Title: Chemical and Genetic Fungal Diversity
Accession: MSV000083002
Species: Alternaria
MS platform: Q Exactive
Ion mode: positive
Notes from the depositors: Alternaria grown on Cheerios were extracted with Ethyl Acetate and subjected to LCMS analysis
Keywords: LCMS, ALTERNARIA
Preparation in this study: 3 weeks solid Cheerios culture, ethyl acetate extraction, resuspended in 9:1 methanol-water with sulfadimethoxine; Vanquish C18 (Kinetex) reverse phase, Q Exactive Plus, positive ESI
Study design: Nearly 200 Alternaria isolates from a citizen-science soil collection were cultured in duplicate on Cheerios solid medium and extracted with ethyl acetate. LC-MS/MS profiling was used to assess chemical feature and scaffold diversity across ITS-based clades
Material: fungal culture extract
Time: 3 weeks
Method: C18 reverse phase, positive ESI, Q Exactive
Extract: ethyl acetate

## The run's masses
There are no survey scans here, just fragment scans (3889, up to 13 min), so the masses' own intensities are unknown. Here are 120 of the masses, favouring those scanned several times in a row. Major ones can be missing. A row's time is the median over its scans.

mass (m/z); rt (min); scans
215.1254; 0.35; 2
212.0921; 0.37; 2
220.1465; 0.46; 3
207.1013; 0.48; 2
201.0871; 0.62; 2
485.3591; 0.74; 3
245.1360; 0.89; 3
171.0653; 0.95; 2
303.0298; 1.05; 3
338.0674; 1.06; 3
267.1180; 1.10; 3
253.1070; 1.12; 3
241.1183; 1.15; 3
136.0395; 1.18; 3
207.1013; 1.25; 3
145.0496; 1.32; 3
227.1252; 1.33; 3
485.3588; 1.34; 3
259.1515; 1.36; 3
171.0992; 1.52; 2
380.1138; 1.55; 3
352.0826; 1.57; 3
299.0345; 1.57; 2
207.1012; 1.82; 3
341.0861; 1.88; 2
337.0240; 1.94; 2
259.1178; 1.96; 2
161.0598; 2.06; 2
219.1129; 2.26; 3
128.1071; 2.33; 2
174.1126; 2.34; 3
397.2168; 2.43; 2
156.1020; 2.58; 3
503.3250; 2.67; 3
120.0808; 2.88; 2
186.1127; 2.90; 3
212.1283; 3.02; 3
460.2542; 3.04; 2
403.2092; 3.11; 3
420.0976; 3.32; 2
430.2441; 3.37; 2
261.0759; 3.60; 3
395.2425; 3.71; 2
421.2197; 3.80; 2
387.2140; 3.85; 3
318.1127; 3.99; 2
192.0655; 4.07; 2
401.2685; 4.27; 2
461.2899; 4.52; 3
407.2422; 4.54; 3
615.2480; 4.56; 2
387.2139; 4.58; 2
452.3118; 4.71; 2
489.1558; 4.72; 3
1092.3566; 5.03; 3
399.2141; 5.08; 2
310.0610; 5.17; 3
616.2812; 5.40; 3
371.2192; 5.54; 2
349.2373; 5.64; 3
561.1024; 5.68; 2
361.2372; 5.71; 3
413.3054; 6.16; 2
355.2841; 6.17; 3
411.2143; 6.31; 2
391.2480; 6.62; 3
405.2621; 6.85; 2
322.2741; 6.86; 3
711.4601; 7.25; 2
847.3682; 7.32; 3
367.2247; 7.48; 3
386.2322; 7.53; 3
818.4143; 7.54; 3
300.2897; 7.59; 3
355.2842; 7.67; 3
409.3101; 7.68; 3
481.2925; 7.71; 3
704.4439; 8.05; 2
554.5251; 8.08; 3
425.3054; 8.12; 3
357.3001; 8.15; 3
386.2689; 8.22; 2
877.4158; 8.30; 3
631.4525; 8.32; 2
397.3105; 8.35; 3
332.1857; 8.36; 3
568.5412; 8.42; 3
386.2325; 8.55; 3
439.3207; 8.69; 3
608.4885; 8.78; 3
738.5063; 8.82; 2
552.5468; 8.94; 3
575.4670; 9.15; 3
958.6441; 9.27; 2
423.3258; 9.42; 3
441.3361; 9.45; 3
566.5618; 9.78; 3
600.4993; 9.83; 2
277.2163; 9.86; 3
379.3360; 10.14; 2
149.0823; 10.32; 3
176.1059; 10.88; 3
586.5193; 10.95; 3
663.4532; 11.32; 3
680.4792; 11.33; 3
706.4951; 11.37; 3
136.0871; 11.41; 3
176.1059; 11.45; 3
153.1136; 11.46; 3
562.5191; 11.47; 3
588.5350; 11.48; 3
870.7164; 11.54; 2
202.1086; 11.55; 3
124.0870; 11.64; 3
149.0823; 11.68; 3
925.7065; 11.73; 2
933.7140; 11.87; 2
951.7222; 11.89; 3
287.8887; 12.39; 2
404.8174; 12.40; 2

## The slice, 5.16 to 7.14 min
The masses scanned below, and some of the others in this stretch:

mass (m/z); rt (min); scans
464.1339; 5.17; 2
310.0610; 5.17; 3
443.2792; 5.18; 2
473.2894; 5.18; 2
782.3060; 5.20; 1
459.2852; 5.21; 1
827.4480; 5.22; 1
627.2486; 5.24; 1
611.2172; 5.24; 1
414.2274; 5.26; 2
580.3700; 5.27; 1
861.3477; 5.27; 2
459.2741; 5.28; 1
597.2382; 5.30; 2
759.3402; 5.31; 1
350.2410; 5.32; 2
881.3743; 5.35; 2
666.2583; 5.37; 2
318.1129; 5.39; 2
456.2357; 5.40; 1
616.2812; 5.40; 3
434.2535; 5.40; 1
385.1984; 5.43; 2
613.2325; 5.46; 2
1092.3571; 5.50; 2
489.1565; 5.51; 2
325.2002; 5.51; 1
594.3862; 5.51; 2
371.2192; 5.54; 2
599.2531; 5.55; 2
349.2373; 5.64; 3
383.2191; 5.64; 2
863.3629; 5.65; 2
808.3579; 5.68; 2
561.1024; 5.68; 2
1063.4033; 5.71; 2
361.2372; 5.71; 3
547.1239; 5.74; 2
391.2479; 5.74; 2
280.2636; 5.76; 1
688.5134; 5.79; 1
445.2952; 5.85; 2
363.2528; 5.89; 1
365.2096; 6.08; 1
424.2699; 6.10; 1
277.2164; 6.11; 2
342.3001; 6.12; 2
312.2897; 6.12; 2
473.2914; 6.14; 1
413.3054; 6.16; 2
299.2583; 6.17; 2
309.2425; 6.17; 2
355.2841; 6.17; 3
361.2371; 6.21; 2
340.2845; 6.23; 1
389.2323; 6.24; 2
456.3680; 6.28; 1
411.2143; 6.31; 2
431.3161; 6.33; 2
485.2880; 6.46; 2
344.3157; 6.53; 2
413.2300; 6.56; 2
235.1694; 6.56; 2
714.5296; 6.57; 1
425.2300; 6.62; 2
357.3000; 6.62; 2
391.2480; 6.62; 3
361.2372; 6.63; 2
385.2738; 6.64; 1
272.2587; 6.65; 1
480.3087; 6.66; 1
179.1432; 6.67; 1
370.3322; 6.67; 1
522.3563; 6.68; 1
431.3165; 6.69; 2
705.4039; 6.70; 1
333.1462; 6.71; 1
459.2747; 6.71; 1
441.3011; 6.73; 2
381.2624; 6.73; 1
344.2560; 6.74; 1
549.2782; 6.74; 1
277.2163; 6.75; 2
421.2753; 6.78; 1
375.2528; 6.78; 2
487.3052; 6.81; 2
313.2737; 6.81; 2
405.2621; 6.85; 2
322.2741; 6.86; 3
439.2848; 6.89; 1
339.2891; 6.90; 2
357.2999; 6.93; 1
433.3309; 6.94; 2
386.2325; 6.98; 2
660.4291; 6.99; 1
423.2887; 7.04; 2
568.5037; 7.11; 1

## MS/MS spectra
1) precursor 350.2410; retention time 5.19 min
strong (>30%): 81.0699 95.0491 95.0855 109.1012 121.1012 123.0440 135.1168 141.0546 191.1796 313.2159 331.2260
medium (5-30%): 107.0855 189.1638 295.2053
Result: Ion formula probably C21H33O4+. The selected precursor is its M+1 isotope peak. Estimated probability 0.76.

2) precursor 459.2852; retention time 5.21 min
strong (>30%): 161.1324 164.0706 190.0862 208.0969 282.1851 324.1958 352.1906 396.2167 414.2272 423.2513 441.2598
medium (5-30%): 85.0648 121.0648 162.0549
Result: Neutral losses: C2H7N to 414.2272. Assigned product ions: 414.2272 C24H32NO5+, 324.1958 C21H26NO2+. Ion formula probably C26H39N2O5+. Estimated probability 0.77.

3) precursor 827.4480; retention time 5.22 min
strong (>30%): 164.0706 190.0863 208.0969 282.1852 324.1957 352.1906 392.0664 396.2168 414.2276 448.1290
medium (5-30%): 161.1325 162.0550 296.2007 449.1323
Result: Ion formula probably C48H63N2O10+. Estimated probability 0.77.

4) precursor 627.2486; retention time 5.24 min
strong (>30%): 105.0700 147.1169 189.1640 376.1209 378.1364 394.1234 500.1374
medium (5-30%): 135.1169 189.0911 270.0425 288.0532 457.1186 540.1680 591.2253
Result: Small ions: 147.1169 C11H15+, 135.1169 C10H15+, 105.0700 C8H9+. No formula scored well. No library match.

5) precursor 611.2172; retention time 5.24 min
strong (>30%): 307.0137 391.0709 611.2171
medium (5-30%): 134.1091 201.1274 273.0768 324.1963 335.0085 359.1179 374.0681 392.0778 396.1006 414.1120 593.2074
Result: Neutral losses: H2O to 593.2074. Ranked ion formulas (unconfirmed): C30H35N4O8S+, score 0.10. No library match.

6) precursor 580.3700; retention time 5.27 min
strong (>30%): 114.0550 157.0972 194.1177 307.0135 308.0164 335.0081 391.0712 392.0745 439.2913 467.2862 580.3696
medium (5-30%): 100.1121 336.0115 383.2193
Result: [M+H]+ of C29H49N5O7; probably destruxin B2, CC(C)CC1OC(=O)CCNC(=O)C(C)N(C)C(=O)C(C(C)C)N(C)C(=O)C(C(C)C)NC(=O)C2CCCN2C1=O or a near isomer. Estimated probability 0.82.
Chance of each structure for C29H49N5O7 [M+H]+: destruxin B2, CC(C)CC1OC(=O)CCNC(=O)C(C)N(C)C(=O)C(C(C)C)N(C)C(=O)C(C(C)C)NC(=O)C2CCCN2C1=O (29%); not listed (71%)

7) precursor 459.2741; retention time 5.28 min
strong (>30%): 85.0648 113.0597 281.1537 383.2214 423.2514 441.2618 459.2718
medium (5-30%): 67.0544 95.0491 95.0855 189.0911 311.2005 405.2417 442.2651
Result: Neutral losses: 3 H2O to 405.2417. Ion C27H39O6+, likely [M+H]+ of C27H38O6; structure open. Estimated probability 0.72.

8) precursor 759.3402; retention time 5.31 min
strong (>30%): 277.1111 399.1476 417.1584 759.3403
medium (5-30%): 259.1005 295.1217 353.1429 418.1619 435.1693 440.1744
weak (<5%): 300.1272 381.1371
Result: No formula scored well. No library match.

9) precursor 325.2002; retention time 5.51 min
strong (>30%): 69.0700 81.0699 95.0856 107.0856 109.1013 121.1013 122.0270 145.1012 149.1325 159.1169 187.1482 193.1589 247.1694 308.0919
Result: Neutral losses: C5H8O4 to 193.1589. Ion C18H29O5+, likely [M+H]+ of C18H28O5; structure open. Estimated probability 0.85.

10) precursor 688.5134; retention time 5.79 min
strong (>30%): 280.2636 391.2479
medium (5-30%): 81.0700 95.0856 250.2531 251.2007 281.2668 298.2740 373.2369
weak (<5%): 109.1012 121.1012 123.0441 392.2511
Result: Small ions: 95.0856 C7H11+, 81.0700 C6H9+. Ranked ion formulas (unconfirmed): C41H70NO7+, score 0.45. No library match.

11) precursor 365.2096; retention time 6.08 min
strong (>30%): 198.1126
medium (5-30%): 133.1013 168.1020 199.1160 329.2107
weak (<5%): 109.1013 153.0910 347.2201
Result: Ion formula probably C22H30NaO3+. Another ion of the same compound would help confirm this. Some main peaks are unassigned, so the spectrum may be mixed.

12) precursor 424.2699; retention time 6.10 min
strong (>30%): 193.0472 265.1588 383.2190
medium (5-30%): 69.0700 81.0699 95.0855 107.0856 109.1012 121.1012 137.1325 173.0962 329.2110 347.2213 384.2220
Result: Ion C23H38NO6+, likely [M+NH4]+ of C23H34O6; structure open. This scan alone may not settle the call. Estimated probability 0.92.

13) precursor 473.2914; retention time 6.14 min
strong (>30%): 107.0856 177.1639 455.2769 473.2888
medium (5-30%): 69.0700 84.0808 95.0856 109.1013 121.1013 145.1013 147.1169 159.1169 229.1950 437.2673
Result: Small ions: 159.1169 C12H15+, 109.1013 C8H13+, 107.0856 C8H11+, 95.0856 C7H11+, 84.0808 C5H10N+. No formula scored well. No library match.

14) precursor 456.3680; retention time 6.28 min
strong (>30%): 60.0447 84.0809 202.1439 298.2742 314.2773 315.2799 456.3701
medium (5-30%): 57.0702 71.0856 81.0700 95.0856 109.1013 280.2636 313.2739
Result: Ion formula probably C26H50NO5+. Estimated probability 0.76.

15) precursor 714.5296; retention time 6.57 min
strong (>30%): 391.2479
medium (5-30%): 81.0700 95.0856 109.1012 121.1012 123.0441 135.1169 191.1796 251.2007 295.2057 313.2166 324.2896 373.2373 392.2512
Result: Small ions: 135.1169 C10H15+, 123.0441 C7H7O2+, 109.1012 C8H13+, 95.0856 C7H11+, 81.0700 C6H9+. Ranked ion formulas (unconfirmed): C43H72NO7+, score 0.66. The first would be C43H71NO7 as [M+H]+. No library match.

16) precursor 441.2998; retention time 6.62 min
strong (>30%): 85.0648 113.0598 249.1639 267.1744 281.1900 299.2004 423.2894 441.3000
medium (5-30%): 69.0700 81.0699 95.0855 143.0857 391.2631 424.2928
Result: Ion formula C28H41O4+; adduct and structure open. Estimated probability 0.94.

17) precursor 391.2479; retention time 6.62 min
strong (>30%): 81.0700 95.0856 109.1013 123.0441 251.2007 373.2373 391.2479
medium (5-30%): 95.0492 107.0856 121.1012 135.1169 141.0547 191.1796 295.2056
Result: Ion formula C23H35O5+; adduct and structure open. Estimated probability 1.00. Likely class: Prenol lipids.

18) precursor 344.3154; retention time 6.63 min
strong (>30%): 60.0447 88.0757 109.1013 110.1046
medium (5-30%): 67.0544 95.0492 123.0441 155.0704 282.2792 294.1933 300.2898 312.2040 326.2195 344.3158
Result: Ion formula probably C20H42NO3+. Estimated probability 0.53.

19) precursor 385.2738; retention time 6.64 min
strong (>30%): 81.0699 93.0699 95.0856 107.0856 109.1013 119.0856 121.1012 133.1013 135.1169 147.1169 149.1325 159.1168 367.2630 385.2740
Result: [M+H-H2O]+, C25H38O4, C1(C)=CCCC(C)=CCC2(C)C(=O)C(O)=C(C(C)CO)C2CC=C(C)C(O)CC1, terpestacin [level 2]. Class: Organic oxygen compounds / Organooxygen compounds.

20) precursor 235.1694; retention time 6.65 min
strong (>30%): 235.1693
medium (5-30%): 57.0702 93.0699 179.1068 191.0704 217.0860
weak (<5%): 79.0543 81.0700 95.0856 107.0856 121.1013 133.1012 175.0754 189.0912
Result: Ion C15H23O2+, likely [M+H]+ of C15H22O2; structure open. Estimated probability 0.94.
Chance of each structure for C15H22O2 [M+H]+: 3,5-Ditert-butyl-4-hydroxybenzaldehyde, CC(C)(C)c1cc(C=O)cc(C(C)(C)C)c1O (38%); 3,5-Di-tert-butylsalicylaldehyde, CC(C)(C)c1cc(C=O)c(O)c(C(C)(C)C)c1 (19%); 3,5-Di-tert-butylbenzoic acid, CC(C)(C)c1cc(C(=O)O)cc(C(C)(C)C)c1 (4%); not listed (39%)

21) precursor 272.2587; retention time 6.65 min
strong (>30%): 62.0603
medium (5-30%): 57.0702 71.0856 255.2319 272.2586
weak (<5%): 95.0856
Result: C16H33NO2, seen as [M+H]+. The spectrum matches Myristoyl Ethanolamide, C(CCCCCCCCC)CCCC(=O)NCCO (MSI level 2). Chain isomers are possible.

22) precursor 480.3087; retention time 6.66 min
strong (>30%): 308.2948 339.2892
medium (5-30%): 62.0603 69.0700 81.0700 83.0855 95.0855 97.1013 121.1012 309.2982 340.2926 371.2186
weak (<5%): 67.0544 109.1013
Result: Fragment formulas: 339.2892 C21H39O3+, 308.2948 C20H38NO+, 95.0855 C7H11+, 83.0855 C6H11+, 69.0700 C5H9+, 62.0603 C2H8NO+. Fragments are those of a lysophosphatidylethanolamine. Mass fits LPE 18:1, C23H46NO7P, as [M+H]+.

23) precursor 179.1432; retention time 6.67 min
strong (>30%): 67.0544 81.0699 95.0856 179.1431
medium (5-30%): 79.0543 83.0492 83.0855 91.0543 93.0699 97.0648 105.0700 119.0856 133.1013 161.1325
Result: Ion formula C12H19O+; adduct and structure open. Estimated probability 1.00.

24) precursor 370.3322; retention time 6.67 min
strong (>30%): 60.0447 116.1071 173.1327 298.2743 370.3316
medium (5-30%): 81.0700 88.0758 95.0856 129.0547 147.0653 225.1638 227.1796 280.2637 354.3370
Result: Fragments: 116.1071 C6H14NO+, 60.0447 C2H6NO+. Likely the lipid Cer 22:1;O2 (C22H43NO3, [M+H]+). Estimated probability 0.71.

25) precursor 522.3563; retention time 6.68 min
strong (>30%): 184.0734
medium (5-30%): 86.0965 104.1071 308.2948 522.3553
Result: LPC 18:1, C26H52NO7P, [M+H]+; lysophosphatidylcholine by its class-specific fragments.

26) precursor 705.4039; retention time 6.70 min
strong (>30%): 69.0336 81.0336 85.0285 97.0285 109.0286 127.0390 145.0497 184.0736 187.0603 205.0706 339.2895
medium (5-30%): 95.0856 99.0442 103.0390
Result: Small ions: 127.0390 C6H7O3+, 109.0286 C6H5O2+, 97.0285 C5H5O2+, 85.0285 C4H5O2+, 81.0336 C5H5O+. No formula scored well. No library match.

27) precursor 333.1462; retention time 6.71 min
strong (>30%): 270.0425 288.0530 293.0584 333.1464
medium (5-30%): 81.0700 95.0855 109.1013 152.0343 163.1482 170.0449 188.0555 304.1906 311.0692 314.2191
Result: Ion formula C20H22NaO3+; adduct and structure open. Another ion of the same compound would help confirm this. Some main peaks are unassigned, so the spectrum may be mixed.

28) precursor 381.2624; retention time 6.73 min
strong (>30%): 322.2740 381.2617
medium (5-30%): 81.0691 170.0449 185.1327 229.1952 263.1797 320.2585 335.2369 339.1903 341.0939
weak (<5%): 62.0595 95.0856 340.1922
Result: Ion formula probably C22H37O5+. This scan alone may not settle the call.

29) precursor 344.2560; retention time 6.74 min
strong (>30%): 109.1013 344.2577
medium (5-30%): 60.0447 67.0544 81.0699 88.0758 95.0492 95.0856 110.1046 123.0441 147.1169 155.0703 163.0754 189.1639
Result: A weak lead: NAE 18:3, C20H35NO2, [M+Na]+. Another ion of the same compound would help confirm this. Estimated probability 0.52.

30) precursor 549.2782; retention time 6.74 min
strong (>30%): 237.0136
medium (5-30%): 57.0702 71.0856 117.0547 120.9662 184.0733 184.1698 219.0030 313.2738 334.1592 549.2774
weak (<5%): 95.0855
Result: Small ions: 117.0547 C5H9O3+, 71.0856 C5H11+, 57.0702 C4H9+. Ranked ion formulas (unconfirmed): C26H42N2NaO9+, score 0.44. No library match.

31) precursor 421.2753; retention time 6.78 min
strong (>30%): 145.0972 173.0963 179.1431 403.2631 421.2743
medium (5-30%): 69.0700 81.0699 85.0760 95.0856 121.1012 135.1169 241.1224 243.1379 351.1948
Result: Ion formula probably C28H37O3+. This scan alone may not settle the call. Estimated probability 0.52.

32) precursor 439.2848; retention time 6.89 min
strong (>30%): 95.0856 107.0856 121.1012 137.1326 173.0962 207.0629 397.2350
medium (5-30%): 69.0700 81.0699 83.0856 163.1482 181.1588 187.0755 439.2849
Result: Ion formula probably C28H39O4+. This scan alone may not settle the call. Estimated probability 0.85.

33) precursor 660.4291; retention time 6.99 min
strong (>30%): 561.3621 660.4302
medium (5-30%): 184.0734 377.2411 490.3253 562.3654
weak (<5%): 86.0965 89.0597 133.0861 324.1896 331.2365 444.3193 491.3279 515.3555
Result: Small ions: 133.0861 C6H13O3+, 89.0597 C4H9O2+, 86.0965 C5H12N+. No formula scored well. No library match.

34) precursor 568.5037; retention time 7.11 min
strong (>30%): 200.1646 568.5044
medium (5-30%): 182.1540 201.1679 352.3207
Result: Ranked ion formulas (unconfirmed): C33H66N3O4+, score 0.23. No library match.

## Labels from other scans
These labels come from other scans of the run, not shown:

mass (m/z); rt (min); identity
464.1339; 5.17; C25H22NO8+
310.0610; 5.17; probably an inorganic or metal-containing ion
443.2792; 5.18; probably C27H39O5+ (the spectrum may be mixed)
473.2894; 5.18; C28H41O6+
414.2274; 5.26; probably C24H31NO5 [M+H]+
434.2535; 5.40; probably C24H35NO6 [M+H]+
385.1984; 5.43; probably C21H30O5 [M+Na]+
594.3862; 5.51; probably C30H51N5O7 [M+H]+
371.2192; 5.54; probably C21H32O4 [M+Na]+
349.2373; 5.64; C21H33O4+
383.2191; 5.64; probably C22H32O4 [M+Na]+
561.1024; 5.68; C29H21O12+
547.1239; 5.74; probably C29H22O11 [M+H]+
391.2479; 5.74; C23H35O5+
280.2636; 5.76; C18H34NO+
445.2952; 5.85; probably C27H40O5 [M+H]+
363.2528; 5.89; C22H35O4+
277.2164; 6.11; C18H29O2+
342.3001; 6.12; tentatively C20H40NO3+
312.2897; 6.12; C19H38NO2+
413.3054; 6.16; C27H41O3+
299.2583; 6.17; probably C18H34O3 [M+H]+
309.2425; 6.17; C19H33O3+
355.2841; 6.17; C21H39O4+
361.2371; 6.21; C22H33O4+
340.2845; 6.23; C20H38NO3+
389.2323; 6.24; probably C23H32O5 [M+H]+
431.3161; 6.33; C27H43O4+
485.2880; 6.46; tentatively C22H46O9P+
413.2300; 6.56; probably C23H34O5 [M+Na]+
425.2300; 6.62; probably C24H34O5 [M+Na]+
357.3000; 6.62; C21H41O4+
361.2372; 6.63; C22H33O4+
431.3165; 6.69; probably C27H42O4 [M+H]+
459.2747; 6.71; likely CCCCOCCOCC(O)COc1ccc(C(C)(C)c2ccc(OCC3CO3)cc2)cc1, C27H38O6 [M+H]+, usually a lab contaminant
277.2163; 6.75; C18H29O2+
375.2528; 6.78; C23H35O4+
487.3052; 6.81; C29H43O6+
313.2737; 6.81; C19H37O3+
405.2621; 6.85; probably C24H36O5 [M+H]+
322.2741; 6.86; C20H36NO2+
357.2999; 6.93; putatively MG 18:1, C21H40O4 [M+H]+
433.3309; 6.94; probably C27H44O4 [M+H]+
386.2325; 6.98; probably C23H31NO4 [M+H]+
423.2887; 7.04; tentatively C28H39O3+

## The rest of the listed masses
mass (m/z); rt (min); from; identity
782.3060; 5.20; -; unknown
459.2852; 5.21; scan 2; tentatively C26H39N2O5+
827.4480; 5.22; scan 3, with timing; probably [2M+H]+ of the molecule that gives 414.2274 (C24H31NO5)
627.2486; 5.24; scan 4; unknown
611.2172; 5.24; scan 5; unknown
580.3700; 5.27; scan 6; likely destruxin B2 or an isomer, C29H49N5O7 [M+H]+
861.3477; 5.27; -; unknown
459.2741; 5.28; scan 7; probably C27H38O6 [M+H]+
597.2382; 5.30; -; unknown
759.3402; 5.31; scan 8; unknown
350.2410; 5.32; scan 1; perhaps an isotope peak of C21H33O4+
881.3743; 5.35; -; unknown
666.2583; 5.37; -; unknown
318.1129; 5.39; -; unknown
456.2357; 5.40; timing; probably [M+Na]+ of the molecule that gives 434.2535 (C24H35NO6)
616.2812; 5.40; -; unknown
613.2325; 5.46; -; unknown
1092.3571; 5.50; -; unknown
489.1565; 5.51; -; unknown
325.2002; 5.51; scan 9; probably C18H28O5 [M+H]+
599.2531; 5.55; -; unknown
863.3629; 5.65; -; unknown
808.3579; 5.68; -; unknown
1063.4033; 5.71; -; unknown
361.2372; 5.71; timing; probably [M+H]+ of the molecule that gives 383.2191 (C22H32O4)
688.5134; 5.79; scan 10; unknown
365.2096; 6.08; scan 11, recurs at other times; tentatively C22H30NaO3+ (the spectrum may be mixed) (perhaps background, or a peak's tail)
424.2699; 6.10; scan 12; probably C23H34O6 [M+NH4]+
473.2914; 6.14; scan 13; unknown
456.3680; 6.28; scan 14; tentatively C26H50NO5+
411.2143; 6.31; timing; probably [M+Na]+ of the molecule that gives 389.2323 (C23H32O5)
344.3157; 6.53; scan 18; tentatively C20H42NO3+
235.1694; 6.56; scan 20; probably C15H22O2 [M+H]+
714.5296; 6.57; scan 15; unknown
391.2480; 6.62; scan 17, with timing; probably [M+H]+ of the molecule that gives 413.2300 (C23H34O5)
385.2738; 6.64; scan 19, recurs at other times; putatively terpestacin, C25H38O4 [M+H-H2O]+ (perhaps background, or a peak's tail)
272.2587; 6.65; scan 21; putatively Myristoyl Ethanolamide or an isomer, C16H33NO2 [M+H]+
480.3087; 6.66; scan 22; LPE 18:1, C23H46NO7P [M+H]+
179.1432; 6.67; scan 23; C12H19O+
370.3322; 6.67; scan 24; likely Cer 22:1;O2, C22H43NO3 [M+H]+
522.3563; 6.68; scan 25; LPC 18:1, C26H52NO7P [M+H]+
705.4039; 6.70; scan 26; unknown
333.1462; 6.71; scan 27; probably C20H22NaO3+ (the spectrum may be mixed)
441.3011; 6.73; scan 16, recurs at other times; C28H41O4+ (perhaps background, or a peak's tail)
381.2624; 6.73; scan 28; tentatively C22H37O5+
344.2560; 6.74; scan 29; tentatively NAE 18:3, C20H35NO2 [M+Na]+
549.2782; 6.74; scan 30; unknown
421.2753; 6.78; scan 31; tentatively C28H37O3+
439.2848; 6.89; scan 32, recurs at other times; tentatively C28H39O4+ (perhaps background, or a peak's tail)
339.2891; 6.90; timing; probably [M+H-H2O]+ of the molecule that gives 357.2999 (putatively MG 18:1)
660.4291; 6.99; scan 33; unknown
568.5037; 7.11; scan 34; unknown

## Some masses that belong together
- At 5.26 min, 2 masses probably come from one molecule, C24H31NO5: 414.2274 [M+H]+ and 827.4480 [2M+H]+.
- At 5.40 min, 2 masses probably come from one molecule, C24H35NO6: 434.2535 [M+H]+ and 456.2357 [M+Na]+.
- At 5.64 min, 2 masses probably come from one molecule, C22H32O4: 383.2191 [M+Na]+ and 361.2372 [M+H]+.
- At 6.24 min, 2 masses probably come from one molecule, C23H32O5: 389.2323 [M+H]+ and 411.2143 [M+Na]+.
- At 6.56 min, 2 masses probably come from one molecule, C23H34O5: 413.2300 [M+Na]+ and 391.2480 [M+H]+.
- At 6.93 min, 2 masses probably come from one molecule, putatively MG 18:1 (C21H40O4): 357.2999 [M+H]+ and 339.2891 [M+H-H2O]+.